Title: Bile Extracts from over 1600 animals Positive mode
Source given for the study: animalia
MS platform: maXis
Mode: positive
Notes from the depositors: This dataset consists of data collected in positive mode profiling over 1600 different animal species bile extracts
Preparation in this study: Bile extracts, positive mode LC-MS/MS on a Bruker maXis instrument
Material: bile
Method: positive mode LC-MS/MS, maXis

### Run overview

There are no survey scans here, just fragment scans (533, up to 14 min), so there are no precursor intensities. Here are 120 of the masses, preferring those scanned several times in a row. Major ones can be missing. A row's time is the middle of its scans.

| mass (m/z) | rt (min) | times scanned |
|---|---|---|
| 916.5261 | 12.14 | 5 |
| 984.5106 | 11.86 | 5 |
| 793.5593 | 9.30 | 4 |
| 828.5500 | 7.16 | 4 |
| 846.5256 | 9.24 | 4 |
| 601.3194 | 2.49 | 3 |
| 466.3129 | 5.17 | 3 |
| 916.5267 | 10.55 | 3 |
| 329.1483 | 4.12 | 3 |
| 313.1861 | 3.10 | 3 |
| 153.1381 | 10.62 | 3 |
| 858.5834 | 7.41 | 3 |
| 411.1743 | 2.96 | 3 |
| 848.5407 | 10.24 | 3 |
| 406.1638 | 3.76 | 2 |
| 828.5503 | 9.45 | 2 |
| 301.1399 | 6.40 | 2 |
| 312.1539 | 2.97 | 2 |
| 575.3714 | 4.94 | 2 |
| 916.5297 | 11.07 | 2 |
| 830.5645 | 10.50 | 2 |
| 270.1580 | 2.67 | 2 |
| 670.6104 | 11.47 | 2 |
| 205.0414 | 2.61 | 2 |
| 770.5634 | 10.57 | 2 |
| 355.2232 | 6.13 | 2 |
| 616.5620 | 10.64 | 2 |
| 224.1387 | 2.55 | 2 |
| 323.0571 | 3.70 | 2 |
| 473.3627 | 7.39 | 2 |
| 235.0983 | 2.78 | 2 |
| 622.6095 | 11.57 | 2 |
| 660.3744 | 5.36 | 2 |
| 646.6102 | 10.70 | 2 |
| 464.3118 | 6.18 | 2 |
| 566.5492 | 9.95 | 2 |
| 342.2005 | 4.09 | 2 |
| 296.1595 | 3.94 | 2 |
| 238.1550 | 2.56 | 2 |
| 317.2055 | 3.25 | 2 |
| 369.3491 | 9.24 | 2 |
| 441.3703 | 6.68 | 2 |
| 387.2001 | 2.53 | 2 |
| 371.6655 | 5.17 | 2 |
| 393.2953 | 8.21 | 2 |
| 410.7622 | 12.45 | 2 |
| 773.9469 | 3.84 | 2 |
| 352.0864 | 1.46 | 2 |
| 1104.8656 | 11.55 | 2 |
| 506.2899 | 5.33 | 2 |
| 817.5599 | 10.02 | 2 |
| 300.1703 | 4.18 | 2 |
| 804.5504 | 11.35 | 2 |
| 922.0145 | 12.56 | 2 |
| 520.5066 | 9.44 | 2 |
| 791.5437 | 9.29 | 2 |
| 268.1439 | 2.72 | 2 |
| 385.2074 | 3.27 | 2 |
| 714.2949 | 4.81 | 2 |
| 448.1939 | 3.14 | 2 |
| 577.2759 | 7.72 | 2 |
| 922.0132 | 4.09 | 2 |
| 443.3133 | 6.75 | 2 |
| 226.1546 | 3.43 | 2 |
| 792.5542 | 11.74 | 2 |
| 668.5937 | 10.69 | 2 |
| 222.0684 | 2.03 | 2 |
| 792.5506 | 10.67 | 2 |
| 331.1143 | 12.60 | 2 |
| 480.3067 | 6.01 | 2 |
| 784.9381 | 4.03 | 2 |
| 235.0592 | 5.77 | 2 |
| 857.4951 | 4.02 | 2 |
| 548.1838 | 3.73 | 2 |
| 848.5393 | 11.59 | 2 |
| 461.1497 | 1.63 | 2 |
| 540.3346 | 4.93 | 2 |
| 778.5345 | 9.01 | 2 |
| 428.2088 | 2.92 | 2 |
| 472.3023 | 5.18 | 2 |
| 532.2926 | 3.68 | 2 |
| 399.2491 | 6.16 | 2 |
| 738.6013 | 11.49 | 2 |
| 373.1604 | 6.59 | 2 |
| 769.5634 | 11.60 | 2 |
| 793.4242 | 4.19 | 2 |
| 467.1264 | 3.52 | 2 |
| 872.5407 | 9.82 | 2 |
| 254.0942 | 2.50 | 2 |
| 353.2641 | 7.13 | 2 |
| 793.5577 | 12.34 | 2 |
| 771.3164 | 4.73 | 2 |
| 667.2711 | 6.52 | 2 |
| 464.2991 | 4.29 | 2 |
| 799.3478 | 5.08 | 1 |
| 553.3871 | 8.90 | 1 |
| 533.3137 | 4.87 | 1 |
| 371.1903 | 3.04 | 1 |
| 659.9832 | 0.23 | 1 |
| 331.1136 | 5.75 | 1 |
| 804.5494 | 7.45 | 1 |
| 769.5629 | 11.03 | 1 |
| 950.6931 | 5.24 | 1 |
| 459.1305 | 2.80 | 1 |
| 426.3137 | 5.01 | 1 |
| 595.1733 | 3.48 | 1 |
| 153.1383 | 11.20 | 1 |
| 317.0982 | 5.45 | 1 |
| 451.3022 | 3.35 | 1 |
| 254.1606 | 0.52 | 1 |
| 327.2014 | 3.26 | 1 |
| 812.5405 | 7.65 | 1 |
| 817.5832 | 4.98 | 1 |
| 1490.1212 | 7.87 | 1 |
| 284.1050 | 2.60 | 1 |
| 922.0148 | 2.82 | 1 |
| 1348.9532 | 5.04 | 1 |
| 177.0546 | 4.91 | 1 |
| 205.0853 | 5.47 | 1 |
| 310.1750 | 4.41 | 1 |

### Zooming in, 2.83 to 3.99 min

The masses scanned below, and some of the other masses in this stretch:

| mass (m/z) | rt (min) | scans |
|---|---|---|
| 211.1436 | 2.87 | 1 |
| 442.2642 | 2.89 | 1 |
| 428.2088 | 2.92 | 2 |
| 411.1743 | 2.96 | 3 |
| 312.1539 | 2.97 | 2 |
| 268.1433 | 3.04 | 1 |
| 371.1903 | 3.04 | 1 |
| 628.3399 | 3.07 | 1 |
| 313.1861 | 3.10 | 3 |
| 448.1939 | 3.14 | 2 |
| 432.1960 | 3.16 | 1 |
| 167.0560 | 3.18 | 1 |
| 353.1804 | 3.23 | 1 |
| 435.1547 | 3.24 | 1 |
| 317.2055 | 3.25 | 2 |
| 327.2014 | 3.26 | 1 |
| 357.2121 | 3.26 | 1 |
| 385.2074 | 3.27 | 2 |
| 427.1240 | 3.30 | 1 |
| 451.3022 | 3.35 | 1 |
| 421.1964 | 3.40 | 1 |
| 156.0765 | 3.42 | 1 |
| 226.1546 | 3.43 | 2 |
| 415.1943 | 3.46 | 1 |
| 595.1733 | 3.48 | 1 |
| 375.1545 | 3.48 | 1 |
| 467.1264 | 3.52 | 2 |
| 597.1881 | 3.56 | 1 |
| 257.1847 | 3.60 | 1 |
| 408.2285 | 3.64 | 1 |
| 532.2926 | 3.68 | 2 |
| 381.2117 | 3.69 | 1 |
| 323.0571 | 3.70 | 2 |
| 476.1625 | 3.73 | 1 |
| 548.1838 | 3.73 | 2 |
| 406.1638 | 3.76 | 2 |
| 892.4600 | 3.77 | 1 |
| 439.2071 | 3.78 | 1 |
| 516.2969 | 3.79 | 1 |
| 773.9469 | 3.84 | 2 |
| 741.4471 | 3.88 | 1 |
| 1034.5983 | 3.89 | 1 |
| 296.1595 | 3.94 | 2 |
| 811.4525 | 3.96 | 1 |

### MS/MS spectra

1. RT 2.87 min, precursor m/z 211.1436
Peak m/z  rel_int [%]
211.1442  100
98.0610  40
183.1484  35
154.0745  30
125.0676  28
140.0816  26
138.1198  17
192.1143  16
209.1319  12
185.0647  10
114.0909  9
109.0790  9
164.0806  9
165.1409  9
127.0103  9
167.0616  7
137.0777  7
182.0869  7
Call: Best ion formula, uncertain: C11H19N2O2+.

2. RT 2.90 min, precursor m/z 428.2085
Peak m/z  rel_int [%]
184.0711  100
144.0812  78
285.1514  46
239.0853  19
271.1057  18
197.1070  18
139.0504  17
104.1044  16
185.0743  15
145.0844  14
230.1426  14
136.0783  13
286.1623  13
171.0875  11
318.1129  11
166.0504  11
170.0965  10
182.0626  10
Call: Precursor loses C12H20O10 to 104.1044. Low-mass fragments fit 170.0965 C12H12N+. No formula scored well. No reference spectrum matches.

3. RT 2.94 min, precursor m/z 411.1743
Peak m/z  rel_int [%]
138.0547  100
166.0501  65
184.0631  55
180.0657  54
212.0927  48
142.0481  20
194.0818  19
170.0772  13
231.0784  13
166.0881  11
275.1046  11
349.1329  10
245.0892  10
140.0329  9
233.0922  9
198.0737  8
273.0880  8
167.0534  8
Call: Low-mass fragments fit 140.0329 C6H6NO3+, 138.0547 C7H8NO2+. No formula scored well. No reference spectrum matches.

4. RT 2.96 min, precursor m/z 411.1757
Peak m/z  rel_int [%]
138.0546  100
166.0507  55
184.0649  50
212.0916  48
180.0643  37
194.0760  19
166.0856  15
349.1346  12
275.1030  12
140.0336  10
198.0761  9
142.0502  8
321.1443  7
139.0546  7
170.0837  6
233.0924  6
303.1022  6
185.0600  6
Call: Low-mass fragments fit 142.0502 C6H8NO3+, 140.0336 C6H6NO3+, 139.0546 C11H7+, 138.0546 C7H8NO2+. No formula scored well. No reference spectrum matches.

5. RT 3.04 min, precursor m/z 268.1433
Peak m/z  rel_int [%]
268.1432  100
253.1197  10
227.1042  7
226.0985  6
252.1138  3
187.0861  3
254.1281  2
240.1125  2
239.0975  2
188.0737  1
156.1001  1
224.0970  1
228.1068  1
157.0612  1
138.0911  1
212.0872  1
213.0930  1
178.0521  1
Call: C16H18N3O+; most likely C16H17N3O as [M+H]+. No structure assigned. Confidence 0.82.
Peak formulas, by exact mass:
- m/z 268.1432 precursor
- m/z 254.1281 C15H16N3O+ loss of CH2
- m/z 253.1197 C15H15N3O+•
- m/z 240.1125 C14H14N3O+ loss of C2H4
- m/z 227.1042 C13H13N3O+•
- m/z 187.0861 C11H11N2O+ loss of C5H7N
- m/z 138.0911 C8H12NO+

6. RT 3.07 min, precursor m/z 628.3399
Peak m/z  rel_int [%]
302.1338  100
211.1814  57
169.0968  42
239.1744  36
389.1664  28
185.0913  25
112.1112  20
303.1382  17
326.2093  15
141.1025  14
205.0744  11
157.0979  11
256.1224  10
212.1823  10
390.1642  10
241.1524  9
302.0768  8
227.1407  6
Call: Low-mass fragments fit 141.1025 C7H13N2O+, 112.1112 C7H14N+. No formula scored well. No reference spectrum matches.

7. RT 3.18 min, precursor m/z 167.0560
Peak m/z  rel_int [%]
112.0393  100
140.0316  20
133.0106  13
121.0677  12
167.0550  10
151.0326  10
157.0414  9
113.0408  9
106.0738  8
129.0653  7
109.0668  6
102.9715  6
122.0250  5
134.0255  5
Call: Best ion formula, uncertain: C6H7N4O2+. Confidence 0.56.
Peak formulas, by exact mass:
- m/z 167.0550 precursor
- m/z 140.0316 C4H4N4O2+•
- m/z 112.0393 C5H6NO2+ loss of CHN3

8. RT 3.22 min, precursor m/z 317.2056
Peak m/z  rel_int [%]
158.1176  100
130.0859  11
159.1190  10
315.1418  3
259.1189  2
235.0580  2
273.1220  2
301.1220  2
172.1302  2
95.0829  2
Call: C15H29N2O5+; most likely C15H28N2O5 as [M+H]+. No structure assigned. Confidence 0.91. Likely class: Carboxylic acids and derivatives. A better scan would help confirm this.
Peak formulas, by exact mass:
- m/z 158.1176 C8H16NO2+
- m/z 130.0859 C6H12NO2+

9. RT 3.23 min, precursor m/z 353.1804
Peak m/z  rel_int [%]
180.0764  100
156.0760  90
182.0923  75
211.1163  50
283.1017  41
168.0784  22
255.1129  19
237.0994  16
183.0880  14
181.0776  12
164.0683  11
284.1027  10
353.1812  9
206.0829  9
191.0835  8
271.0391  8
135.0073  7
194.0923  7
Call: Candidate ion formulas, none certain: C16H25N4O5+, score 0.11. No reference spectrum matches.

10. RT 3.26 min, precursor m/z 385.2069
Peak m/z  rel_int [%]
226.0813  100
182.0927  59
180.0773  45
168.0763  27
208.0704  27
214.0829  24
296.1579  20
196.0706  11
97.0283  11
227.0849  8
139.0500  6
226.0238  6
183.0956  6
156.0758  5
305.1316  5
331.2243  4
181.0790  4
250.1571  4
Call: Low-mass fragments fit 156.0758 C6H10N3O2+, 97.0283 C5H5O2+. No formula scored well. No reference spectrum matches.

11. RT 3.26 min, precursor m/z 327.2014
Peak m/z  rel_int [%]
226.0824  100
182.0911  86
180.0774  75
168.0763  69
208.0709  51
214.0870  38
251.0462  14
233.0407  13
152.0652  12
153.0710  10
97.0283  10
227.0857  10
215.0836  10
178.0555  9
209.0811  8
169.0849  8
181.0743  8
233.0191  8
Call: Best ion formula, uncertain: C15H27N4O4+. Confidence 0.54.
Peak formulas, by exact mass:
- m/z 226.0824 C9H12N3O4+
- m/z 209.0811 C11H13O4+
- m/z 208.0709 C11H12O4+•
- m/z 182.0911 C8H12N3O2+
- m/z 181.0743 C12H9N2+
- m/z 180.0774 C10H12O3+•
- m/z 169.0849 C9H13O3+
- m/z 168.0763 C7H10N3O2+
- m/z 152.0652 C3H10N3O4+
- m/z 97.0283 C5H5O2+

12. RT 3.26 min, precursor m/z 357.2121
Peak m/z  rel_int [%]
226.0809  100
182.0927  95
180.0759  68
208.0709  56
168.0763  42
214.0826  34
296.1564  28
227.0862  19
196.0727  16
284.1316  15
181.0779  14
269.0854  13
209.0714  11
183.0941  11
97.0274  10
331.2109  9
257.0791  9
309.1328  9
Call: Best ion formula, uncertain: C16H29N4O5+. Confidence 0.66.
Peak formulas, by exact mass:
- m/z 226.0809 C9H12N3O4+
- m/z 214.0826 C10H14O5+•
- m/z 208.0709 C11H12O4+•
- m/z 182.0927 C10H14O3+•
- m/z 180.0759 C8H10N3O2+
- m/z 168.0763 C7H10N3O2+
- m/z 97.0274 C5H5O2+

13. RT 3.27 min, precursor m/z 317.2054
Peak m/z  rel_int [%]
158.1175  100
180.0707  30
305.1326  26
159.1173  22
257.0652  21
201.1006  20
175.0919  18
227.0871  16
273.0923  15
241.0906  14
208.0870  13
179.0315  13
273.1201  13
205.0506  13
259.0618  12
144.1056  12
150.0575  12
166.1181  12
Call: Best ion formula, uncertain: C15H29N2O5+. A better scan would help confirm this. Some main peaks are unassigned, so the spectrum may be mixed.

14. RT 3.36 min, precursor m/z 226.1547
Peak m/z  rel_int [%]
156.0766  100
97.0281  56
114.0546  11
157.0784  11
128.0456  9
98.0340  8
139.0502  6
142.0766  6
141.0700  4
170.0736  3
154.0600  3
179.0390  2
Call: Low-mass fragments fit 114.0546 C5H8NO2+, 97.0281 C5H5O2+. Candidate ion formulas, none certain: C11H20N3O2+, score 0.36. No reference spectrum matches.

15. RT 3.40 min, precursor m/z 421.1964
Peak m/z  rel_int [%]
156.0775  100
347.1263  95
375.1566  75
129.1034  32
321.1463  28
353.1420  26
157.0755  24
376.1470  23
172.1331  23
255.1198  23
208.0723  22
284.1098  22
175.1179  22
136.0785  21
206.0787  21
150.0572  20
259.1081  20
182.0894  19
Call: Low-mass fragments fit 172.1331 C9H18NO2+, 157.0755 C10H9N2+. No formula scored well. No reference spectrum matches.

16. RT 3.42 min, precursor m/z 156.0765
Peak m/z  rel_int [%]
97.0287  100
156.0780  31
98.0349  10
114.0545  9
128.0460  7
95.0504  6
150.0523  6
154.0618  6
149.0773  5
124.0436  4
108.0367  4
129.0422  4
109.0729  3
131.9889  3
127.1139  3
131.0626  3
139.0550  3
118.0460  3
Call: C6H10N3O2+; most likely C6H9N3O2 as [M+H]+. No structure assigned. Confidence 0.85.
Peak formulas, by exact mass:
- m/z 114.0545 C5H8NO2+ loss of CH2N2
- m/z 97.0287 C5H5O2+ loss of CH5N3

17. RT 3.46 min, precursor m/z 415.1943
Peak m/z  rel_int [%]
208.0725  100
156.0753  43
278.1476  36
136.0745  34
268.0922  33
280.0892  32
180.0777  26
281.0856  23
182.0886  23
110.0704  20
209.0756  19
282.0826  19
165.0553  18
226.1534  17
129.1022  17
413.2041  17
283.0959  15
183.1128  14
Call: Low-mass fragments fit 156.0753 C6H10N3O2+, 129.1022 C6H13N2O+, 110.0704 C5H8N3+. Possible markers: 110.0704 (histidine immonium). No formula scored well. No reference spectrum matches.

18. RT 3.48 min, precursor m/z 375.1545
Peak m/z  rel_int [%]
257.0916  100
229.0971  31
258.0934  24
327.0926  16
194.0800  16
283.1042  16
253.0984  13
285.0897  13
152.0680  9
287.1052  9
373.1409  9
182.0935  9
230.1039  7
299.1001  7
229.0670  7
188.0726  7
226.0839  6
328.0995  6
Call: Best ion formula, uncertain: C19H23N2O6+. Confidence 0.52.
Peak formulas, by exact mass:
- m/z 299.1001 C16H15N2O4+ loss of C3H8O2
- m/z 283.1042 C13H17NO6+•
- m/z 257.0916 C14H13N2O3+
- m/z 229.0971 C13H13N2O2+
- m/z 226.0839 C14H12NO2+
- m/z 194.0800 C10H12NO3+

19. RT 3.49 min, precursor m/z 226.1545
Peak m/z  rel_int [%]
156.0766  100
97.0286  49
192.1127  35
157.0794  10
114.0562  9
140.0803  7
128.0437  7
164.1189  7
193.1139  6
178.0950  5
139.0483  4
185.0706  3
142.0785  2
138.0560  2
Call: Low-mass fragments fit 140.0803 C6H10N3O+, 97.0286 C5H5O2+. Candidate ion formulas, none certain: C11H20N3O2+, score 0.23. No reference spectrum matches.

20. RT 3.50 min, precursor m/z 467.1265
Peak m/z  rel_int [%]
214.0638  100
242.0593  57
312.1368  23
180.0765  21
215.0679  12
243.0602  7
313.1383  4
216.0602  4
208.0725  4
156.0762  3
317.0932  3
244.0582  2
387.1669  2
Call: Candidate ion formulas, none certain: C24H23N2O6S+, score 0.08. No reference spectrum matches.

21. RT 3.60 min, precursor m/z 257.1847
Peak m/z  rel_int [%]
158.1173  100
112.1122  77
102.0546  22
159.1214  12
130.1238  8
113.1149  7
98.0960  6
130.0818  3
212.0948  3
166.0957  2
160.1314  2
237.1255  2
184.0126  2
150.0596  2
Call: C13H25N2O3+; most likely C13H24N2O3 as [M+H]+. No structure assigned. Confidence 0.96. Likely class: Carboxylic acids and derivatives.
Peak formulas, by exact mass:
- m/z 158.1173 C8H16NO2+ loss of C5H9NO
- m/z 112.1122 C7H14N+
- m/z 102.0546 C4H8NO2+
- m/z 98.0960 C6H12N+
Structure candidates for C13H24N2O3 [M+H]+, most likely first:
- CC(C)CC(NC(C)C(=O)N1CCCC1)C(=O)O: 0.42
- none of these: 0.58

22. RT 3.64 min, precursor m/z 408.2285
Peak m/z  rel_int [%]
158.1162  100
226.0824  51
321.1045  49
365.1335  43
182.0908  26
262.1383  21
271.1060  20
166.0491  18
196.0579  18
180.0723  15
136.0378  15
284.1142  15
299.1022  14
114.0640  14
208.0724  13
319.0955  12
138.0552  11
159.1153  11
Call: Low-mass fragments fit 159.1153 C12H15+, 138.0552 C7H8NO2+. No formula scored well. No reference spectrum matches.

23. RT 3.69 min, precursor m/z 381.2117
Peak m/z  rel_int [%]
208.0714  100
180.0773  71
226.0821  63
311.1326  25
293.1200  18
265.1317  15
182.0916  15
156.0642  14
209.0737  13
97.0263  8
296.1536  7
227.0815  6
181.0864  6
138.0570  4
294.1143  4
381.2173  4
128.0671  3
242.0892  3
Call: Candidate ion formulas, none certain: C18H29N4O5+, score 0.21. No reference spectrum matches.

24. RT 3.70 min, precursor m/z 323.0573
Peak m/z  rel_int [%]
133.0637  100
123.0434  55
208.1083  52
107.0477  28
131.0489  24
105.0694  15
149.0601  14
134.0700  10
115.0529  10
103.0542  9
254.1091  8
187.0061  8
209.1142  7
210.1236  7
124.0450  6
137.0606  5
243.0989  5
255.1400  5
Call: C15H15O6S+; most likely C15H14O6S as [M+H]+. No structure assigned. A better scan would help confirm this. Confidence 0.76.
Peak formulas, by exact mass:
- m/z 187.0061 C7H7O4S+
- m/z 133.0637 C9H9O+
- m/z 131.0489 C9H7O+
- m/z 123.0434 C7H7O2+
- m/z 115.0529 C9H7+
- m/z 105.0694 C8H9+
- m/z 103.0542 C8H7+
Structure candidates for C15H14O6S [M+H]+, most likely first:
- O=S(=O)(O)Oc1ccc(C2COc3cc(O)ccc3C2)cc1: 0.19
- none of these: 0.81

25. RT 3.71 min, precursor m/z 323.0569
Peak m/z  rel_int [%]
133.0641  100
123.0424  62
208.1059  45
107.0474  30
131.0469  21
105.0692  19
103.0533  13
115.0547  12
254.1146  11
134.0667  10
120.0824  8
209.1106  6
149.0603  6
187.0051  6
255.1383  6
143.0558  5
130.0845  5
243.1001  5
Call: Best ion formula, uncertain: C15H15O6S+. A better scan would help confirm this. Some main peaks are unassigned, so the spectrum may be mixed.

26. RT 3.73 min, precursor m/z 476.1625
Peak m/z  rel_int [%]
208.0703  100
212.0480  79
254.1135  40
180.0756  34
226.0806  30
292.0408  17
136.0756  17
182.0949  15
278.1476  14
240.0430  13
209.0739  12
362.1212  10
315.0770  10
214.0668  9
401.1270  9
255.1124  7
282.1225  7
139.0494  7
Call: Low-mass fragments fit 139.0494 C6H7N2O2+, 136.0756 C8H10NO+. Possible markers: 136.0756 (tyrosine immonium). Candidate ion formulas, none certain: C26H26N3O4S+, score 0.13. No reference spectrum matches.

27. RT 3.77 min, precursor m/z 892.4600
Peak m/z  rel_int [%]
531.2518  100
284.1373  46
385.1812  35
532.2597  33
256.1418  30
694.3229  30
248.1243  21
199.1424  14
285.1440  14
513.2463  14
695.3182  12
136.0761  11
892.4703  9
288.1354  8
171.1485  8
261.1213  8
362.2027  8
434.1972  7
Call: [M+H]+ of C44H61N9O11; probably CC(C)C(N)C(=O)NC(C(=O)NC(Cc1ccc(O)cc1)C(=O)N1CCCC1C(=O)NC(Cc1c[nH]c2ccccc12)C(=O)NC(C(=O)NC(CCC(N)=O)C(=O)O)C(C)O)C(C)C or a near isomer. Confidence 0.75. Likely class: Polypeptides.
Peak formulas, by exact mass:
- m/z 284.1373 C16H18N3O2+
- m/z 261.1213 C14H17N2O3+
- m/z 199.1424 C10H19N2O2+
- m/z 171.1485 C9H19N2O+
- m/z 136.0761 C8H10NO+

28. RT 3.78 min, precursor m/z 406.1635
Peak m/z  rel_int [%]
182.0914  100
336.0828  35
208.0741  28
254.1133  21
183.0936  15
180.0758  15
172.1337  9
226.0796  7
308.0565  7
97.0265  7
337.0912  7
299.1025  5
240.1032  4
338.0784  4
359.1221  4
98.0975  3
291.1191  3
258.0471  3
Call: Candidate ion formulas, none certain: C16H28N3O7S+, score 0.09. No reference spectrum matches.

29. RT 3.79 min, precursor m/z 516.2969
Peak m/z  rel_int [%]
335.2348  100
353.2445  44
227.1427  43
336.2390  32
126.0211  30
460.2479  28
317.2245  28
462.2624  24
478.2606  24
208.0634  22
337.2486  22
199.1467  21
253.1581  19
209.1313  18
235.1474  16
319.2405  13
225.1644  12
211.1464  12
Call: [M+H]+ of C26H45NO7S; probably Taurocholic acid, CC(CCC(=O)NCCS(=O)(=O)O)C1CCC2C3C(O)CC4CC(O)CCC4(C)C3CC(O)C12C or a near isomer. Confidence 0.83. Likely class: Steroids and steroid derivatives.
Peak formulas, by exact mass:
- m/z 353.2445 C24H33O2+
- m/z 335.2348 C24H31O+
- m/z 319.2405 C24H31+
- m/z 317.2245 C24H29+
- m/z 253.1581 C18H21O+
- m/z 235.1474 C18H19+
- m/z 227.1427 C16H19O+
- m/z 211.1464 C16H19+
- m/z 209.1313 C16H17+
- m/z 208.0634 C7H14NO4S+
- m/z 199.1467 C15H19+
- m/z 126.0211 C2H8NO3S+
Structure candidates for C26H45NO7S [M+H]+, most likely first:
- Taurocholic acid, CC(CCC(=O)NCCS(=O)(=O)O)C1CCC2C3C(O)CC4CC(O)CCC4(C)C3CC(O)C12C: 0.06
- CC(CCC(=O)NCCS(=O)(=O)O)C1CCC2C3(O)CCC4CC(O)CCC4(C)C3CC(O)C12C: 0.06
- CC(CCC(=O)O)C1CCC2C3C(O)CC4CC(O)CC(S(=O)(=O)CCN)C4(C)C3CC(O)C12C: 0.06
- none of these: 0.82

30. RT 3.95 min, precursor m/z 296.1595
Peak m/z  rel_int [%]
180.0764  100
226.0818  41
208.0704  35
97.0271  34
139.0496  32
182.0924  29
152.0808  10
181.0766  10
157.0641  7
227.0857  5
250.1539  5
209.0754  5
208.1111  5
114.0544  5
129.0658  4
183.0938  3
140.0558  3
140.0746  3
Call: Ion formula C14H22N3O4+; adduct and structure open. Confidence 0.99.
Peak formulas, by exact mass:
- m/z 250.1539 C13H20N3O2+ loss of CH2O2
- m/z 226.0818 C9H12N3O4+ loss of C5H10
- m/z 208.0704 C9H10N3O3+ loss of C5H12O
- m/z 182.0924 C8H12N3O2+
- m/z 180.0764 C8H10N3O2+
- m/z 157.0641 C11H9O+
- m/z 152.0808 C7H10N3O+
- m/z 139.0496 C6H7N2O2+
- m/z 114.0544 C5H8NO2+
- m/z 97.0271 C5H5O2+

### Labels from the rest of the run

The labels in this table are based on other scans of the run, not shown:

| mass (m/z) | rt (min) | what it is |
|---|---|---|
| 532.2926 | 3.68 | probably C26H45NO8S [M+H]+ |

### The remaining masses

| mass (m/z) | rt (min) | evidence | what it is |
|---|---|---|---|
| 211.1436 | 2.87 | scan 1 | tentatively C11H19N2O2+ |
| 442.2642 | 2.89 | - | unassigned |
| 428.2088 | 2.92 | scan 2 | unassigned |
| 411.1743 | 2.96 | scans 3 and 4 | unassigned |
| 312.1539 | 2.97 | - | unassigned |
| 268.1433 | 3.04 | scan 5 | probably C16H17N3O [M+H]+ |
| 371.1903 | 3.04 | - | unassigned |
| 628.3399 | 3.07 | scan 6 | unassigned |
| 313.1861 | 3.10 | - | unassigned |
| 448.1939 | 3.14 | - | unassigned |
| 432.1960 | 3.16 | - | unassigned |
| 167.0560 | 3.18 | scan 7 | tentatively C6H7N4O2+ |
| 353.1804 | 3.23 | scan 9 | unassigned |
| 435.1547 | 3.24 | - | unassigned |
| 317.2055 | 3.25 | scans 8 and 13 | probably C15H28N2O5 [M+H]+ |
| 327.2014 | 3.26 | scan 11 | tentatively C15H27N4O4+ |
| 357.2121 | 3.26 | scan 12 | tentatively C16H29N4O5+ |
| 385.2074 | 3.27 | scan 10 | unassigned |
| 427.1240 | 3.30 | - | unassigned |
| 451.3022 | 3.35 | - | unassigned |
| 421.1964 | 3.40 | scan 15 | unassigned |
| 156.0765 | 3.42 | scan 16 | probably C6H9N3O2 [M+H]+ |
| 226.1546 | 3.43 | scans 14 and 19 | unassigned |
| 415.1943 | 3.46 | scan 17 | unassigned |
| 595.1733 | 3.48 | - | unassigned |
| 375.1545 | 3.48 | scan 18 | tentatively C19H23N2O6+ |
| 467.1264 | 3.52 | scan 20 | unassigned |
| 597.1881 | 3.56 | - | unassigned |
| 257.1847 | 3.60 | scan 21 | probably C13H24N2O3 [M+H]+ |
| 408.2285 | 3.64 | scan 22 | unassigned |
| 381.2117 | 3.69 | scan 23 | unassigned |
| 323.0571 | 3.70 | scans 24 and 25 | probably C15H14O6S [M+H]+ |
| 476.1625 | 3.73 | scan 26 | unassigned |
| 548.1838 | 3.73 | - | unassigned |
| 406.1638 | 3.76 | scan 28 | unassigned |
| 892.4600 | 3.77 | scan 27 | likely CC(C)C(N)C(=O)NC(C(=O)NC(Cc1ccc(O)cc1)C(=O)N1CCCC1C(=O)NC(Cc1c[nH]c2ccccc12)C(=O)NC(C(=O)NC(CCC(N)=O)C(=O)O)C(C)O)C(C)C or an isomer, C44H61N9O11 [M+H]+ |
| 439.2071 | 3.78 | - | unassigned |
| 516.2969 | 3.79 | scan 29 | likely Taurocholic acid or an isomer, C26H45NO7S [M+H]+ |
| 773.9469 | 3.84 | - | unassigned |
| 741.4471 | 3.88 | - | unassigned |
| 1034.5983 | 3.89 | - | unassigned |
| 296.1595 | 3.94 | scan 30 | C14H22N3O4+ |
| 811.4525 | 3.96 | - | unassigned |